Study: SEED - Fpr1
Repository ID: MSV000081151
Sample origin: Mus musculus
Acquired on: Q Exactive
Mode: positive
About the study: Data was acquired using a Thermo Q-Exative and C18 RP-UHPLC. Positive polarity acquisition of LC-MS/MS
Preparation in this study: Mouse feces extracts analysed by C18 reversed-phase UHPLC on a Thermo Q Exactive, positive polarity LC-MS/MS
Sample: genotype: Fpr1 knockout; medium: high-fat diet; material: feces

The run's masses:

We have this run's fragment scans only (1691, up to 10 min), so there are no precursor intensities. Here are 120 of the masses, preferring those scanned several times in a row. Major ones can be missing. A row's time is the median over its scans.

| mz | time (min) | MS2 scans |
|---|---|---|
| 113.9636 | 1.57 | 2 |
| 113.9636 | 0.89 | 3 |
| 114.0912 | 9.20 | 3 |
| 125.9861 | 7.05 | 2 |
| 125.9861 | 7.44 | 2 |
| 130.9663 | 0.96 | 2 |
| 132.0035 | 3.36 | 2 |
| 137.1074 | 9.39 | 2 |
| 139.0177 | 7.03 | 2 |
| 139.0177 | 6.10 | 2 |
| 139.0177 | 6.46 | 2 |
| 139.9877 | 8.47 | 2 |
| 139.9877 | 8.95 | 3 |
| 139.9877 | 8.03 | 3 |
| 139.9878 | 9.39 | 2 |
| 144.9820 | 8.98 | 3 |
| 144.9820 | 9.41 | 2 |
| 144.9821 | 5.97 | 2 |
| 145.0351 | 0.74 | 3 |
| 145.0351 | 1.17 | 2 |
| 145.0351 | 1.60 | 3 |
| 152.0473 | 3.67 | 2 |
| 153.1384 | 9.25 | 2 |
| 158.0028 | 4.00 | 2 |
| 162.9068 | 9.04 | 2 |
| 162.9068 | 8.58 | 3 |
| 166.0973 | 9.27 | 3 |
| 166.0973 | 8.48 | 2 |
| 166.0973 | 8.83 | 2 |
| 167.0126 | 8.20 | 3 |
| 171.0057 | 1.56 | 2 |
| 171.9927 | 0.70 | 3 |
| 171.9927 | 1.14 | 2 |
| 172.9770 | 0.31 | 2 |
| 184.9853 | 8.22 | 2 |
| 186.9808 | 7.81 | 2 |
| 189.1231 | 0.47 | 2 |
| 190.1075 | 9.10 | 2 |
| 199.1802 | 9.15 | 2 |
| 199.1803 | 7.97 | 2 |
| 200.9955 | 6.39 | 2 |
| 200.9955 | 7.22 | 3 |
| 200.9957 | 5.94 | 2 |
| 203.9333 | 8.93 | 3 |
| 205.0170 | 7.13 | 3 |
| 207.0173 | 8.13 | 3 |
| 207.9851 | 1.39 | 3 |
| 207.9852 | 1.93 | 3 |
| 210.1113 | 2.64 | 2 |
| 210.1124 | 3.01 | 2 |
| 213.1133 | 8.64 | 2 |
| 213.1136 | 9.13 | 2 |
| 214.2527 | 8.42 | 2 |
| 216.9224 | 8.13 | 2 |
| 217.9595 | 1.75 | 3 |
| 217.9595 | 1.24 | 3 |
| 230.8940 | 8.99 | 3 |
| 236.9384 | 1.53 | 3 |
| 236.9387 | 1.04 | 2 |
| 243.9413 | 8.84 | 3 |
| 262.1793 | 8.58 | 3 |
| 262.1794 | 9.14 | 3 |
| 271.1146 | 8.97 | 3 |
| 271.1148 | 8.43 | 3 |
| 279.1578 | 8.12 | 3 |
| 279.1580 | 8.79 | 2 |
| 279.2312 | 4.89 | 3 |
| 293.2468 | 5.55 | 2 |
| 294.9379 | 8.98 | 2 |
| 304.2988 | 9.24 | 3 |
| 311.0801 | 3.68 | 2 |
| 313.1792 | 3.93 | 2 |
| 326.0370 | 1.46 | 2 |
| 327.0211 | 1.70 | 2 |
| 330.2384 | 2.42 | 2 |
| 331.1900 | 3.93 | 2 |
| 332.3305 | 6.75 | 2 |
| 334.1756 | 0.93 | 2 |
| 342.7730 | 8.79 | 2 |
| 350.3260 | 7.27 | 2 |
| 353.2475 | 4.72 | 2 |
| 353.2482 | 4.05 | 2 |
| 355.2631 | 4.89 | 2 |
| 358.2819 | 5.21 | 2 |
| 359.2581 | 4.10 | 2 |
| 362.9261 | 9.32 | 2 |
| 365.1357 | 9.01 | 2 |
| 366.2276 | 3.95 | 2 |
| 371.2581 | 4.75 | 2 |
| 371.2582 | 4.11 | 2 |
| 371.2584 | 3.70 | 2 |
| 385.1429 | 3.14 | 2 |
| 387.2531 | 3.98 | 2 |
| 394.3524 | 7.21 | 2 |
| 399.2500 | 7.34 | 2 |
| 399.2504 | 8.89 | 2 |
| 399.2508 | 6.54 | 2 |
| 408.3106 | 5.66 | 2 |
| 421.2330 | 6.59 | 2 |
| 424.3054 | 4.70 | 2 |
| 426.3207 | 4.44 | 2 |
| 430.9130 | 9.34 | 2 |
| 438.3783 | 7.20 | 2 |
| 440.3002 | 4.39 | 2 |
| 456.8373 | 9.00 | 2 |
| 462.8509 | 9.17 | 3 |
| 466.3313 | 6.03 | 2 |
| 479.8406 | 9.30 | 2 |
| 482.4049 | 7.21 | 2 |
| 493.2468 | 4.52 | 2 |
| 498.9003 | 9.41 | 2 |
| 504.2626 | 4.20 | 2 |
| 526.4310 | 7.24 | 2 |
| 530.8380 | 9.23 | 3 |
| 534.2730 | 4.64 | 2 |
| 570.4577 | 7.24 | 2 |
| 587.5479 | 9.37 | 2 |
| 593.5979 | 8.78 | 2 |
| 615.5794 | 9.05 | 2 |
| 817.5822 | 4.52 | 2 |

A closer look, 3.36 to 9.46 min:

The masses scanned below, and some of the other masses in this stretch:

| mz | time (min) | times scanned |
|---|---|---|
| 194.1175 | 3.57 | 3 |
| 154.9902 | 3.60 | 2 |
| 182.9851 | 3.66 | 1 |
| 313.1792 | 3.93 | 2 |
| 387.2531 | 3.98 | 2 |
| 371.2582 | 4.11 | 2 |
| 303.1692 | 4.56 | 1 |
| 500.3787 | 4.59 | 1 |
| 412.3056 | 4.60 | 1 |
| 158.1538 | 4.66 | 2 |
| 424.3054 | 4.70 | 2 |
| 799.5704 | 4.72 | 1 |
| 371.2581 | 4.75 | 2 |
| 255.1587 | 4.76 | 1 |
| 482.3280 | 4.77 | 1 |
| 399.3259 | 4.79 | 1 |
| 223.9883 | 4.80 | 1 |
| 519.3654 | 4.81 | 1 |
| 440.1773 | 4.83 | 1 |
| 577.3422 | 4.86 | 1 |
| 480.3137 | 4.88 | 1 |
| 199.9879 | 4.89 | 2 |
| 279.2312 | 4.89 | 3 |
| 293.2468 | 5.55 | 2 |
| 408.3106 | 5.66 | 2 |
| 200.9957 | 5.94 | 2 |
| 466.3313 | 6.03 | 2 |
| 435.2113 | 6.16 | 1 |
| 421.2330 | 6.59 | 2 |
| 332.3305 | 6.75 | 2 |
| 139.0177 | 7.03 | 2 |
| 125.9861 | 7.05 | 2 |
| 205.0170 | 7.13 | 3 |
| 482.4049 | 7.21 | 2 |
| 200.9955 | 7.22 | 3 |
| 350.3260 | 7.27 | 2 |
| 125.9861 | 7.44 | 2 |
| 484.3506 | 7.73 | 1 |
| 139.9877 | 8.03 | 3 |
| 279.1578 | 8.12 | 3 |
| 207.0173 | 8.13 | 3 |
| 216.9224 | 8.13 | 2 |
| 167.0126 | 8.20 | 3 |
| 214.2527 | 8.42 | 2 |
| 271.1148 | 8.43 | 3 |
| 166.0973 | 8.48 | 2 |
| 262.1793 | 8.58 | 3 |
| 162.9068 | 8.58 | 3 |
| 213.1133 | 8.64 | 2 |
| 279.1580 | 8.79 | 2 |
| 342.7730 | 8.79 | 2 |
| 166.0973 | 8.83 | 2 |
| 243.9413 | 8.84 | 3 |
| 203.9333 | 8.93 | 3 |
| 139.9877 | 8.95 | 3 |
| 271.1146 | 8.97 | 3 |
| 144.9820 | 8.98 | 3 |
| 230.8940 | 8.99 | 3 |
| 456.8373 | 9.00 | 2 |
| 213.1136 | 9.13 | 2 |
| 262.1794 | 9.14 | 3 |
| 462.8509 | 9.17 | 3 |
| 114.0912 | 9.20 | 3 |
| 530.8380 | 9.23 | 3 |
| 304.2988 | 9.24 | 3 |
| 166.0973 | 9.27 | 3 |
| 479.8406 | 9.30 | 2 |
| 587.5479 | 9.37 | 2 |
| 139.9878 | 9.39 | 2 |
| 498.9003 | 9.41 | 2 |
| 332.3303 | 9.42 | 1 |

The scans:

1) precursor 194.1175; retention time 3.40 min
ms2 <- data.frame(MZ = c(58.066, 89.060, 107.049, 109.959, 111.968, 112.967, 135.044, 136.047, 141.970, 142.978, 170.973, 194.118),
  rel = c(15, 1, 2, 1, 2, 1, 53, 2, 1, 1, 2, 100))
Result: [M]+ of C11H16NO2; best candidate, uncertain: (4-carboxyphenyl)methyl-trimethylazanium, C[N+](C)(C)Cc1ccc(C(=O)O)cc1.
Peak assignments: 194.118 = precursor; 135.044 = C8H7O2+ (C3H9N lost); 107.049 = C7H7O+ (C4H9NO lost); 58.066 = C3H8N+ (C8H8O2 lost)
Structure candidates for C11H16NO2 [M]+, most likely first: (4-carboxyphenyl)methyl-trimethylazanium, C[N+](C)(C)Cc1ccc(C(=O)O)cc1, p=0.58; (3-carboxyphenyl)methyl-trimethylazanium, C[N+](C)(C)Cc1cccc(C(=O)O)c1, p=0.06; other, p=0.36

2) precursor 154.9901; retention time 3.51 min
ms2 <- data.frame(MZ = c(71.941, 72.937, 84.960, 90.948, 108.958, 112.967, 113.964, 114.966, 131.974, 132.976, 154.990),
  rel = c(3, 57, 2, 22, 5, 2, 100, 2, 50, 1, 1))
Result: Likely inorganic or metal-containing ion.

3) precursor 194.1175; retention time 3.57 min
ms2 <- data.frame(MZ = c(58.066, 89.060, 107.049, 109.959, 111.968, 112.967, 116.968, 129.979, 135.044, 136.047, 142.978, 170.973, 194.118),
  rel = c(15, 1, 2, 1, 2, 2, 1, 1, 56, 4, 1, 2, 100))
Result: [M]+ of C11H16NO2; best candidate, uncertain: (4-carboxyphenyl)methyl-trimethylazanium, C[N+](C)(C)Cc1ccc(C(=O)O)cc1.
Peak assignments: 194.118 = precursor; 135.044 = C8H7O2+ (C3H9N lost); 58.066 = C3H8N+ (C8H8O2 lost)
Structure candidates for C11H16NO2 [M]+, most likely first: (4-carboxyphenyl)methyl-trimethylazanium, C[N+](C)(C)Cc1ccc(C(=O)O)cc1, p=0.58; (3-carboxyphenyl)methyl-trimethylazanium, C[N+](C)(C)Cc1cccc(C(=O)O)c1, p=0.06; other, p=0.36

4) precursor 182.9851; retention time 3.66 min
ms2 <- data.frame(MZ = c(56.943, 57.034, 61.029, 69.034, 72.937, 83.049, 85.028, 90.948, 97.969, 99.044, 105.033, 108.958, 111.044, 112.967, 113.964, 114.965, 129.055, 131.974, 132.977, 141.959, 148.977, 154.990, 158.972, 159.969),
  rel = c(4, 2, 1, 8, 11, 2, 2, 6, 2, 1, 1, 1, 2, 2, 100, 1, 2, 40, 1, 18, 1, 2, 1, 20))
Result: Likely inorganic or metal-containing ion.

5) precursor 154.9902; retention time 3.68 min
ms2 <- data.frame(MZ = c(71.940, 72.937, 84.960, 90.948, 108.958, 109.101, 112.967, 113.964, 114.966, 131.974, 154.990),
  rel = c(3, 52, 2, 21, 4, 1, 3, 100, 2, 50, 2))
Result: Likely inorganic or metal-containing ion.

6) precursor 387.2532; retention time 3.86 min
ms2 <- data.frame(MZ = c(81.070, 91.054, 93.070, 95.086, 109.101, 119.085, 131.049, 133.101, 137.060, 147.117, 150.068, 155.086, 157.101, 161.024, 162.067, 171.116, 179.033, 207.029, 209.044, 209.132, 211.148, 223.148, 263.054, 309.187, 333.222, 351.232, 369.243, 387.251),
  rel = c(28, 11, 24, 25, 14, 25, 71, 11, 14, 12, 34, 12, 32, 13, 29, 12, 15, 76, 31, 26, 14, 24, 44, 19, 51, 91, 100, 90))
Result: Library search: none. No confident formula. Mass differences fit H2O to 369.243, 2 H2O to 351.232, 3 H2O to 333.222. By mass alone: 157.101 C12H13+, 155.086 C12H11+, 147.117 C11H15+, 137.060 C8H9O2+, 133.101 C10H13+, 119.085 C9H11+, 109.101 C8H13+, 95.086 C7H11+, 93.070 C7H9+, 91.054 C7H7+, 81.070 C6H9+.

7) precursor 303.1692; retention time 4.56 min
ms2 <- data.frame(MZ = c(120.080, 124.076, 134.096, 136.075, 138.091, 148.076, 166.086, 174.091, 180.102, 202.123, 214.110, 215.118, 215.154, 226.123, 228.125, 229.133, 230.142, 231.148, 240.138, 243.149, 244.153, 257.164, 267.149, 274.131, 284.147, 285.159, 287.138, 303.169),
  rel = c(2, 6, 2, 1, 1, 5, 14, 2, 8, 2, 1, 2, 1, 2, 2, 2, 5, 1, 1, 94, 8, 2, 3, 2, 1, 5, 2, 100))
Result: Tentatively CCC1=C(C)C(=O)NC1=Cc1[nH]c(C)c(CCC(=O)O)c1C or a related isomer (C17H22N2O3, [M+H]+).
Peak assignments: 303.169 = precursor; 285.159 = C17H21N2O2+ (H2O lost); 243.149 = C15H19N2O+ (C2H4O2 lost); 180.102 = C10H14NO2+ (C7H9NO lost); 166.086 = C9H12NO2+ (C8H11NO lost); 148.076 = C9H10NO+ (C8H13NO2 lost); 124.076 = C7H10NO+ (C10H13NO2 lost)
Structure candidates for C17H22N2O3 [M+H]+, most likely first: CCC1=C(C)C(=O)NC1=Cc1[nH]c(C)c(CCC(=O)O)c1C, p=0.29; CCC1=C(CC)C(=Cc2[nH]cc(CCC(=O)O)c2C)NC1=O, p=0.05; CCC1=C(C)C(=O)NC1=Cc1cc(C)c(CCCC(=O)O)[nH]1, p=0.04; other, p=0.62

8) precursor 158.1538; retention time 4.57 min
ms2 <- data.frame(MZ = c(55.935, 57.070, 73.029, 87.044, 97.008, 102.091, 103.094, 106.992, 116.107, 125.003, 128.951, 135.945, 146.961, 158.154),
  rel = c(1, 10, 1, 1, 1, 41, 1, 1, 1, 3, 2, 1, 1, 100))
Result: Composition C9H20NO+; not identified further. A better scan would help confirm this.
Peak assignments: 158.154 = precursor; 102.091 = C5H12NO+ (C4H8 lost); 57.070 = C4H9+ (C5H11NO lost)

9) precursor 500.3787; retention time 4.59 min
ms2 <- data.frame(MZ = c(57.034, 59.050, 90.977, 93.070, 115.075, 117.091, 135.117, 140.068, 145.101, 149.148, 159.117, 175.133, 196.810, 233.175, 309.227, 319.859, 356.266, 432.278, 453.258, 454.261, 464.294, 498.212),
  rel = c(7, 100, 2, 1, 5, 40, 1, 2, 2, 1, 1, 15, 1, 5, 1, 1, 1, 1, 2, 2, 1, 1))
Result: Likely PPG (8), CC(O)COC(C)COC(C)COC(C)COC(C)COC(C)COC(C)COC(C)CO (C24H50O9, [M+NH4]+). Class: Organooxygen compounds.
Peak assignments: 233.175 = C12H25O4+; 175.133 = C9H19O3+; 117.091 = C6H13O2+; 115.075 = C6H11O2+; 59.050 = C3H7O+; 57.034 = C3H5O+
Structure candidates for C24H50O9 [M+NH4]+, most likely first: PPG (8), CC(O)COC(C)COC(C)COC(C)COC(C)COC(C)COC(C)COC(C)CO, p=0.72; CC(O)COC(C)COC(C)COC(C)COCC(C)OCC(C)OCC(C)OCC(C)O, p=0.06; other, p=0.22

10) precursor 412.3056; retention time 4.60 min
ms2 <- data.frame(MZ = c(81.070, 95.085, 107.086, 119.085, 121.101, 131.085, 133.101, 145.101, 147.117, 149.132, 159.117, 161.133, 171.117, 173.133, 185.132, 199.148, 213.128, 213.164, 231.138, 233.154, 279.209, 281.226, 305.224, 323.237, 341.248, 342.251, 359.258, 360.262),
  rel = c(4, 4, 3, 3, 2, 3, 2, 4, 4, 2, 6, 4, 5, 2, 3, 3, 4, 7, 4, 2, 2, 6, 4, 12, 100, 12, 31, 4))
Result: [M+NH4]+ of C23H38O5; best candidate, uncertain: Norcholic acid, CC(CC(=O)O)C1CCC2C3C(O)CC4CC(O)CCC4(C)C3CC(O)C12C. Class: Steroids and steroid derivatives.
Peak assignments: 359.258 = C23H35O3+ (2 H2O + NH3 lost); 341.248 = C23H33O2+; 323.237 = C23H31O+; 281.226 = C21H29+; 213.164 = C16H21+; 171.117 = C13H15+; 159.117 = C12H15+; 95.085 = C7H11+; 81.070 = C6H9+
Structure candidates for C23H38O5 [M+NH4]+, most likely first: Norcholic acid, CC(CC(=O)O)C1CCC2C3C(O)CC4CC(O)CCC4(C)C3CC(O)C12C, p=0.53; CC(CCC(=O)O)C1CCC2C1C(O)CC1C2C(O)CC2CC(O)CCC21C, p=0.08; CC(CCC(=O)O)C1CCC2C3C(O)CC4CC(O)CCC4C3CC(O)C12C, p=0.05; Noravicholic acid, CC(CC(=O)O)C1C(O)CC2C3C(O)CC4CC(O)CCC4(C)C3CCC21C, p=0.04; CC(CCC(=O)O)C1C(O)CC2C1CCC1C2C(O)CC2CC(O)CCC21C, p=0.04; other, p=0.26

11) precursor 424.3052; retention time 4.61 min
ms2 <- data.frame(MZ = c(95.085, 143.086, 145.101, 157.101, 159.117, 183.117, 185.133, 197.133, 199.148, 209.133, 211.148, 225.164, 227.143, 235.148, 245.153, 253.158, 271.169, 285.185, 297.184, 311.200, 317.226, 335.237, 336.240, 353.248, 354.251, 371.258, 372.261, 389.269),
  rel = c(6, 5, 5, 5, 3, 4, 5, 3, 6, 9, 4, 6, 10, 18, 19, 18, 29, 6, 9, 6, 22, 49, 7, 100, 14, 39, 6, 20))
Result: [M+NH4]+ of C24H38O5; best candidate, uncertain: 7-Ketodeoxycholic acid, CC(CCC(=O)O)C1CCC2C3C(=O)CC4CC(O)CCC4(C)C3CC(O)C12C.
Peak assignments: 389.269 = C24H37O4+ (H2O + NH3 lost); 371.258 = C24H35O3+ (2 H2O + NH3 lost); 353.248 = C24H33O2+; 335.237 = C24H31O+; 311.200 = C21H27O2+; 227.143 = C16H19O+; 225.164 = C17H21+; 209.133 = C16H17+; 199.148 = C15H19+; 185.133 = C14H17+; 183.117 = C14H15+; 157.101 = C12H13+; 145.101 = C11H13+; 143.086 = C11H11+; 95.085 = C7H11+
Structure candidates for C24H38O5 [M+NH4]+, most likely first: 7-Ketodeoxycholic acid, CC(CCC(=O)O)C1CCC2C3C(=O)CC4CC(O)CCC4(C)C3CC(O)C12C, p=0.67; other, p=0.33

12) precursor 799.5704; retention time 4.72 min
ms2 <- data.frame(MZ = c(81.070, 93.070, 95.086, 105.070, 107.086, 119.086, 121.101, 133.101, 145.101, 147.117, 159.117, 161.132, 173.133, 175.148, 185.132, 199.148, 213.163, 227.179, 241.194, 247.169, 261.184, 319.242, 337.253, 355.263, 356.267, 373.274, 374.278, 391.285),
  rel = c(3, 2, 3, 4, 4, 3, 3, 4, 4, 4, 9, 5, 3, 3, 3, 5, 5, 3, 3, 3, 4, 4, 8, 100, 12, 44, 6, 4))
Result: Tentative composition C48H79O9+. Another ion of the same compound would help confirm this.
Peak assignments: 373.274 = C24H37O3+; 355.263 = C24H35O2+; 337.253 = C24H33O+; 319.242 = C24H31+; 213.163 = C16H21+; 199.148 = C15H19+; 161.132 = C12H17+; 159.117 = C12H15+; 147.117 = C11H15+; 145.101 = C11H13+

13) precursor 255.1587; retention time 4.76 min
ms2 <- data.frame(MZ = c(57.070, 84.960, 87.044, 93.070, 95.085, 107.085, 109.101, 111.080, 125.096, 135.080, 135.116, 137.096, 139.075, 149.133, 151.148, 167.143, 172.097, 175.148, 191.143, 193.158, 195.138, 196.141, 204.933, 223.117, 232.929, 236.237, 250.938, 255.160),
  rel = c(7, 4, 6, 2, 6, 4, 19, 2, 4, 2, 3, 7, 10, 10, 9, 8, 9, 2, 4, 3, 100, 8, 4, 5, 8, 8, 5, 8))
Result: Likely formula C14H22O4 ([M+H]+, ion C14H23O4+).
Peak assignments: 255.160 = precursor; 195.138 = C12H19O2+ (C2H4O2 lost); 167.143 = C11H19O+ (C3H4O3 lost); 151.148 = C11H19+ (C3H4O4 lost); 149.133 = C11H17+ (C3H6O4 lost); 139.075 = C8H11O2+ (C6H12O2 lost); 137.096 = C9H13O+ (C5H10O3 lost); 125.096 = C8H13O+ (C6H10O3 lost); 109.101 = C8H13+ (C6H10O4 lost); 95.085 = C7H11+ (C7H12O4 lost); 87.044 = C4H7O2+ (C10H16O2 lost); 57.070 = C4H9+ (C10H14O4 lost)

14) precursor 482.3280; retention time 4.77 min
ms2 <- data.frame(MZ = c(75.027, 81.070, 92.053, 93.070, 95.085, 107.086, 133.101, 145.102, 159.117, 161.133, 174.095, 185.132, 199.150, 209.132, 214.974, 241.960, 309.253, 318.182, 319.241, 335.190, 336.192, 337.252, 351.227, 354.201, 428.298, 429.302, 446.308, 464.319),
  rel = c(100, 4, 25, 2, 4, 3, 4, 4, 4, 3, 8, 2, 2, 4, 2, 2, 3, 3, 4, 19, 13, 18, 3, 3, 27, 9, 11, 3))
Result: Likely formula C27H47NO4S ([M+H]+, ion C27H48NO4S+). Class: Steroids and steroid derivatives.
Peak assignments: 446.308 = C27H44NO2S+ (2 H2O lost); 428.298 = C27H42NOS+ (3 H2O lost); 337.252 = C24H33O+; 174.095 = C8H16NOS+; 159.117 = C12H15+; 92.053 = C3H10NS+; 75.027 = C3H7S+
Structure candidates for C27H47NO4S [M+H]+, most likely first: CSCCNC(=O)CCC(C)C1CCC2C3C(O)C(O)C4CC(O)CCC4(C)C3CCC12C, p=0.45; CSCCNC(=O)CCC(C)C1CCC2C3C(O)CC4CC(O)CCC4(C)C3CC(O)C12C, p=0.21; other, p=0.34

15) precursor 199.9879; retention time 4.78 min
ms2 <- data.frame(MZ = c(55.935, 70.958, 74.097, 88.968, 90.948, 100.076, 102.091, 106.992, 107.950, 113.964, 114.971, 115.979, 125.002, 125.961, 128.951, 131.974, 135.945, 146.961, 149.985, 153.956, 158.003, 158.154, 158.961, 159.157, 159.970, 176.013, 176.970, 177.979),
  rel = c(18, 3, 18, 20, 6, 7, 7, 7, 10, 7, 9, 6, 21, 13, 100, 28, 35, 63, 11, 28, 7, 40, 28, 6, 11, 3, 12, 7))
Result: Likely inorganic or metal-containing ion.

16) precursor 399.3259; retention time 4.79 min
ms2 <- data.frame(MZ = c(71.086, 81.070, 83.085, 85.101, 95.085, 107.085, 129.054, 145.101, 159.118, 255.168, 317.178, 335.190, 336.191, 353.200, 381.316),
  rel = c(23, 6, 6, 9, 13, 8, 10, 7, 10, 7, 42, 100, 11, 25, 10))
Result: Tentative composition C27H43O2+. Much of the strong signal is not assigned to this ion.

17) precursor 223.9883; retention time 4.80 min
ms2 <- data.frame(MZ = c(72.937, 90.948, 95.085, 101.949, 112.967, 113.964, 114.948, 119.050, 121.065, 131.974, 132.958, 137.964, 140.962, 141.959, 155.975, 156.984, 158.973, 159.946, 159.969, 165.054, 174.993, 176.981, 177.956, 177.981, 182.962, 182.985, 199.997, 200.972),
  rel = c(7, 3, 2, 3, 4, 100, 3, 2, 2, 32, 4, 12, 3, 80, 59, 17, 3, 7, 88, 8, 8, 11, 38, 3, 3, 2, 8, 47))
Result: Likely inorganic or metal-containing ion.

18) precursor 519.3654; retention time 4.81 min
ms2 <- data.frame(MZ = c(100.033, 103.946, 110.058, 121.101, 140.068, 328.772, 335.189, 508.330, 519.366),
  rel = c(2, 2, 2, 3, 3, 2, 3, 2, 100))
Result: Composition C29H52NaO6+; not identified further. A better scan would help confirm this.

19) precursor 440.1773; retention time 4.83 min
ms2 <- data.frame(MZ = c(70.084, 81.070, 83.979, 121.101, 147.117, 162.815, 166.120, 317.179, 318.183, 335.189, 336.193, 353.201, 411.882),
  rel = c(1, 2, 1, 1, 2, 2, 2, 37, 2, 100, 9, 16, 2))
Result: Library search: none. Formula candidates: C20H31N3O4PS+ 0.10.

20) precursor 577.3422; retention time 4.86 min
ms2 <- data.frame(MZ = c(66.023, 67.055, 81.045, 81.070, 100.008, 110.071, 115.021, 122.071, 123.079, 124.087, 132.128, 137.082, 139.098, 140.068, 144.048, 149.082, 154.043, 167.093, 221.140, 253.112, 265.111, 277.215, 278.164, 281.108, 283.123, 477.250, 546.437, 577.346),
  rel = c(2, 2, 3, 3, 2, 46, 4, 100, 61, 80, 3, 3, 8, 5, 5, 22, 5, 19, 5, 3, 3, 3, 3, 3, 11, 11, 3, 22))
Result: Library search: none. No confident formula. By mass alone: 149.082 C7H9N4+, 124.087 C6H10N3+, 122.071 C6H8N3+, 110.071 C5H8N3+.

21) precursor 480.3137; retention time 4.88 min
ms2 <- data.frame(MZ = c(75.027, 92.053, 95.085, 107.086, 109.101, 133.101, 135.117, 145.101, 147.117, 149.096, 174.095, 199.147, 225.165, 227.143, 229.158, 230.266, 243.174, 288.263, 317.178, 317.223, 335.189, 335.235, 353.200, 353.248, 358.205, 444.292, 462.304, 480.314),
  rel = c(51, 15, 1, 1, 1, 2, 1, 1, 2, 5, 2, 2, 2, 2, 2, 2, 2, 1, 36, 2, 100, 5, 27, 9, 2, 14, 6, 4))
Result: Composition C27H46NO4S+; not identified further. A better scan would help confirm this.

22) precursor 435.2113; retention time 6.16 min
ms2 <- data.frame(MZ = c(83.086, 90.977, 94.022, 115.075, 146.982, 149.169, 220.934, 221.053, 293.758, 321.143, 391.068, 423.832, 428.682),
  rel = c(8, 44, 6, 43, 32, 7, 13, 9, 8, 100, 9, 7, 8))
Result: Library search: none. No confident formula. By mass alone: 115.075 C6H11O2+, 83.086 C6H11+.

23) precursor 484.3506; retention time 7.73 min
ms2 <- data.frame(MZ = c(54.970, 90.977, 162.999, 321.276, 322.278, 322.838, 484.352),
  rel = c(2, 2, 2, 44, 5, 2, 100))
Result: Tentative composition C25H52NNaO4P+. A better scan would help confirm this.

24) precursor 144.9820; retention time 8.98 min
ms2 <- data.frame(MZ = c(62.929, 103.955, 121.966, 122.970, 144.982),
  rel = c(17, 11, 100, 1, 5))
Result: Likely inorganic or metal-containing ion.

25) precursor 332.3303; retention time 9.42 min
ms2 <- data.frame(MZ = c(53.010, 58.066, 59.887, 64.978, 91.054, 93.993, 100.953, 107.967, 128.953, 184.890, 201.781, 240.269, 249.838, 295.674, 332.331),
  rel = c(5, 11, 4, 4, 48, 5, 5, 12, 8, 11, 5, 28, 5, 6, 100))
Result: [M]+ of C23H42N; probably Benzyl-dimethyl-tetradecylammonium, CCCCCCCCCCCCCC[N+](C)(C)Cc1ccccc1 or a near isomer. Class: Benzene and substituted derivatives.
Peak assignments: 332.331 = precursor; 240.269 = C16H34N+ (C7H8 lost); 91.054 = C7H7+; 58.066 = C3H8N+
Structure candidates for C23H42N [M]+, most likely first: Benzyl-dimethyl-tetradecylammonium, CCCCCCCCCCCCCC[N+](C)(C)Cc1ccccc1, p=0.34; other, p=0.66

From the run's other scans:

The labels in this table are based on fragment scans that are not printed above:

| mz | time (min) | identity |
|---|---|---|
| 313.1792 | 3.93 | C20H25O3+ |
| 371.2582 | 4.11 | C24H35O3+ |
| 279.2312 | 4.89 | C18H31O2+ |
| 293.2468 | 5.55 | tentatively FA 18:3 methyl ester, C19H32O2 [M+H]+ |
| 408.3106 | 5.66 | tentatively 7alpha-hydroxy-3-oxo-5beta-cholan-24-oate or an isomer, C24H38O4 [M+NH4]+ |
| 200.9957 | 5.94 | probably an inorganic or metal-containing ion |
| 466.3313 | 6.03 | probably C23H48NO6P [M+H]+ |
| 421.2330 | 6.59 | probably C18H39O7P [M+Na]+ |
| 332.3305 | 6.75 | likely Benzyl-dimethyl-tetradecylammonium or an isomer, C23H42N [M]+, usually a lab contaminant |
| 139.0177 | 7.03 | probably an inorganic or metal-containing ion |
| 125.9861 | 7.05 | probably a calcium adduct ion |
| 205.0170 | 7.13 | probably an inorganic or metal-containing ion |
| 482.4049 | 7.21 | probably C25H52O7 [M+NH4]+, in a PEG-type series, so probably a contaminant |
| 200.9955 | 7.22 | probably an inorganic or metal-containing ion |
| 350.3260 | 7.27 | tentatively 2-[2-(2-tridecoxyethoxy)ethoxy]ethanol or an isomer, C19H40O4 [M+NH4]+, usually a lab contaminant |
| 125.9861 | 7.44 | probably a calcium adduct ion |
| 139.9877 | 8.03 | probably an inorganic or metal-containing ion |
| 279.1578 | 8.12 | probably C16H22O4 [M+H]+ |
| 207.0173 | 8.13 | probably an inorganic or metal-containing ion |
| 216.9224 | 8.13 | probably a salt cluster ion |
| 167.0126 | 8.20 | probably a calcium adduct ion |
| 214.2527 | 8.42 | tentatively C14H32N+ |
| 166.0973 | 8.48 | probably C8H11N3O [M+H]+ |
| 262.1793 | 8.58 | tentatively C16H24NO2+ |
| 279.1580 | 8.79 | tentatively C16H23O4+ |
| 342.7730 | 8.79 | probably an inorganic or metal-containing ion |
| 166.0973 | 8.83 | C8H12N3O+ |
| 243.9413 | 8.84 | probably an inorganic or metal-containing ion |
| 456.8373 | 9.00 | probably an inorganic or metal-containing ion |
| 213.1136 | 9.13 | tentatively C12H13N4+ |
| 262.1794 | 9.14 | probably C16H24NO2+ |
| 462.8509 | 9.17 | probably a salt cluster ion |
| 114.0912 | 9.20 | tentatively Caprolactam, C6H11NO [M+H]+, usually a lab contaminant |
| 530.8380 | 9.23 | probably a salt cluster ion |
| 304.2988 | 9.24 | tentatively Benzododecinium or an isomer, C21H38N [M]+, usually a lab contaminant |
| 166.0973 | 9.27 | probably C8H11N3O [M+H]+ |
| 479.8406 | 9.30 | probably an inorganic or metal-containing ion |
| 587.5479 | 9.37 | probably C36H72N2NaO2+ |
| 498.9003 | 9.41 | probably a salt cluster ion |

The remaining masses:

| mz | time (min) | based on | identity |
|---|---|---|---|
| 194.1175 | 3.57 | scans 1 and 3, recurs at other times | tentatively (4-carboxyphenyl)methyl-trimethylazanium, C11H16NO2 [M]+, usually a lab contaminant (perhaps background, or a peak's tail) |
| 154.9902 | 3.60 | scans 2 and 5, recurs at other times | probably an inorganic or metal-containing ion (perhaps background, or a peak's tail) |
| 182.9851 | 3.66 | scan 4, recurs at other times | probably an inorganic or metal-containing ion (perhaps background, or a peak's tail) |
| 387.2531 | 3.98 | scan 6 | unlabelled |
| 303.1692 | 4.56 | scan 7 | tentatively CCC1=C(C)C(=O)NC1=Cc1[nH]c(C)c(CCC(=O)O)c1C or an isomer, C17H22N2O3 [M+H]+ |
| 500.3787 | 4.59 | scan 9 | likely PPG (8), C24H50O9 [M+NH4]+, usually a lab contaminant |
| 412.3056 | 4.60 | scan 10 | tentatively Norcholic acid, C23H38O5 [M+NH4]+ |
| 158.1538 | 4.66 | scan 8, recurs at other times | probably C9H20NO+ (perhaps background, or a peak's tail) |
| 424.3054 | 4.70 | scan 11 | tentatively 7-Ketodeoxycholic acid, C24H38O5 [M+NH4]+ |
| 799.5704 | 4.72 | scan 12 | tentatively C48H79O9+ |
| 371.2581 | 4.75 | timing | probably [M+H-2H2O]+ of the molecule that gives 424.3054 (tentatively 7-Ketodeoxycholic acid) |
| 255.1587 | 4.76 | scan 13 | probably C14H22O4 [M+H]+ |
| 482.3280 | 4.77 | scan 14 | probably C27H47NO4S [M+H]+ |
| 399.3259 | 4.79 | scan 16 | tentatively C27H43O2+ (the spectrum may be mixed) |
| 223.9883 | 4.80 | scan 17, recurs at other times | probably an inorganic or metal-containing ion (perhaps background, or a peak's tail) |
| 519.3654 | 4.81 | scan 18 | probably C29H52NaO6+ |
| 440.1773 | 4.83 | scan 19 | unlabelled |
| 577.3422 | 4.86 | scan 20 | unlabelled |
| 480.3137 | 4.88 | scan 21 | probably C27H46NO4S+ |
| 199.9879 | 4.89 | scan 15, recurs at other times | probably an inorganic or metal-containing ion (perhaps background, or a peak's tail) |
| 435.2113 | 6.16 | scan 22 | unlabelled |
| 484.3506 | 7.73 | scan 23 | tentatively C25H52NNaO4P+ |
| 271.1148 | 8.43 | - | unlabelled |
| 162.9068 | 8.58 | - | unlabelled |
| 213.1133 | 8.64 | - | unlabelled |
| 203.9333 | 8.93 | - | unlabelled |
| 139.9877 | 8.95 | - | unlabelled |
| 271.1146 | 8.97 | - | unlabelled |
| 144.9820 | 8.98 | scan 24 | probably an inorganic or metal-containing ion |
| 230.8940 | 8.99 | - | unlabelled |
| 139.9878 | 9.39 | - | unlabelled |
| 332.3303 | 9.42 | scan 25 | likely Benzyl-dimethyl-tetradecylammonium or an isomer, C23H42N [M]+, usually a lab contaminant |

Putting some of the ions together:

- At 4.70 min, 2 masses probably come from one molecule, tentatively 7-Ketodeoxycholic acid (C24H38O5): 424.3054 [M+NH4]+ and 371.2581 [M+H-2H2O]+.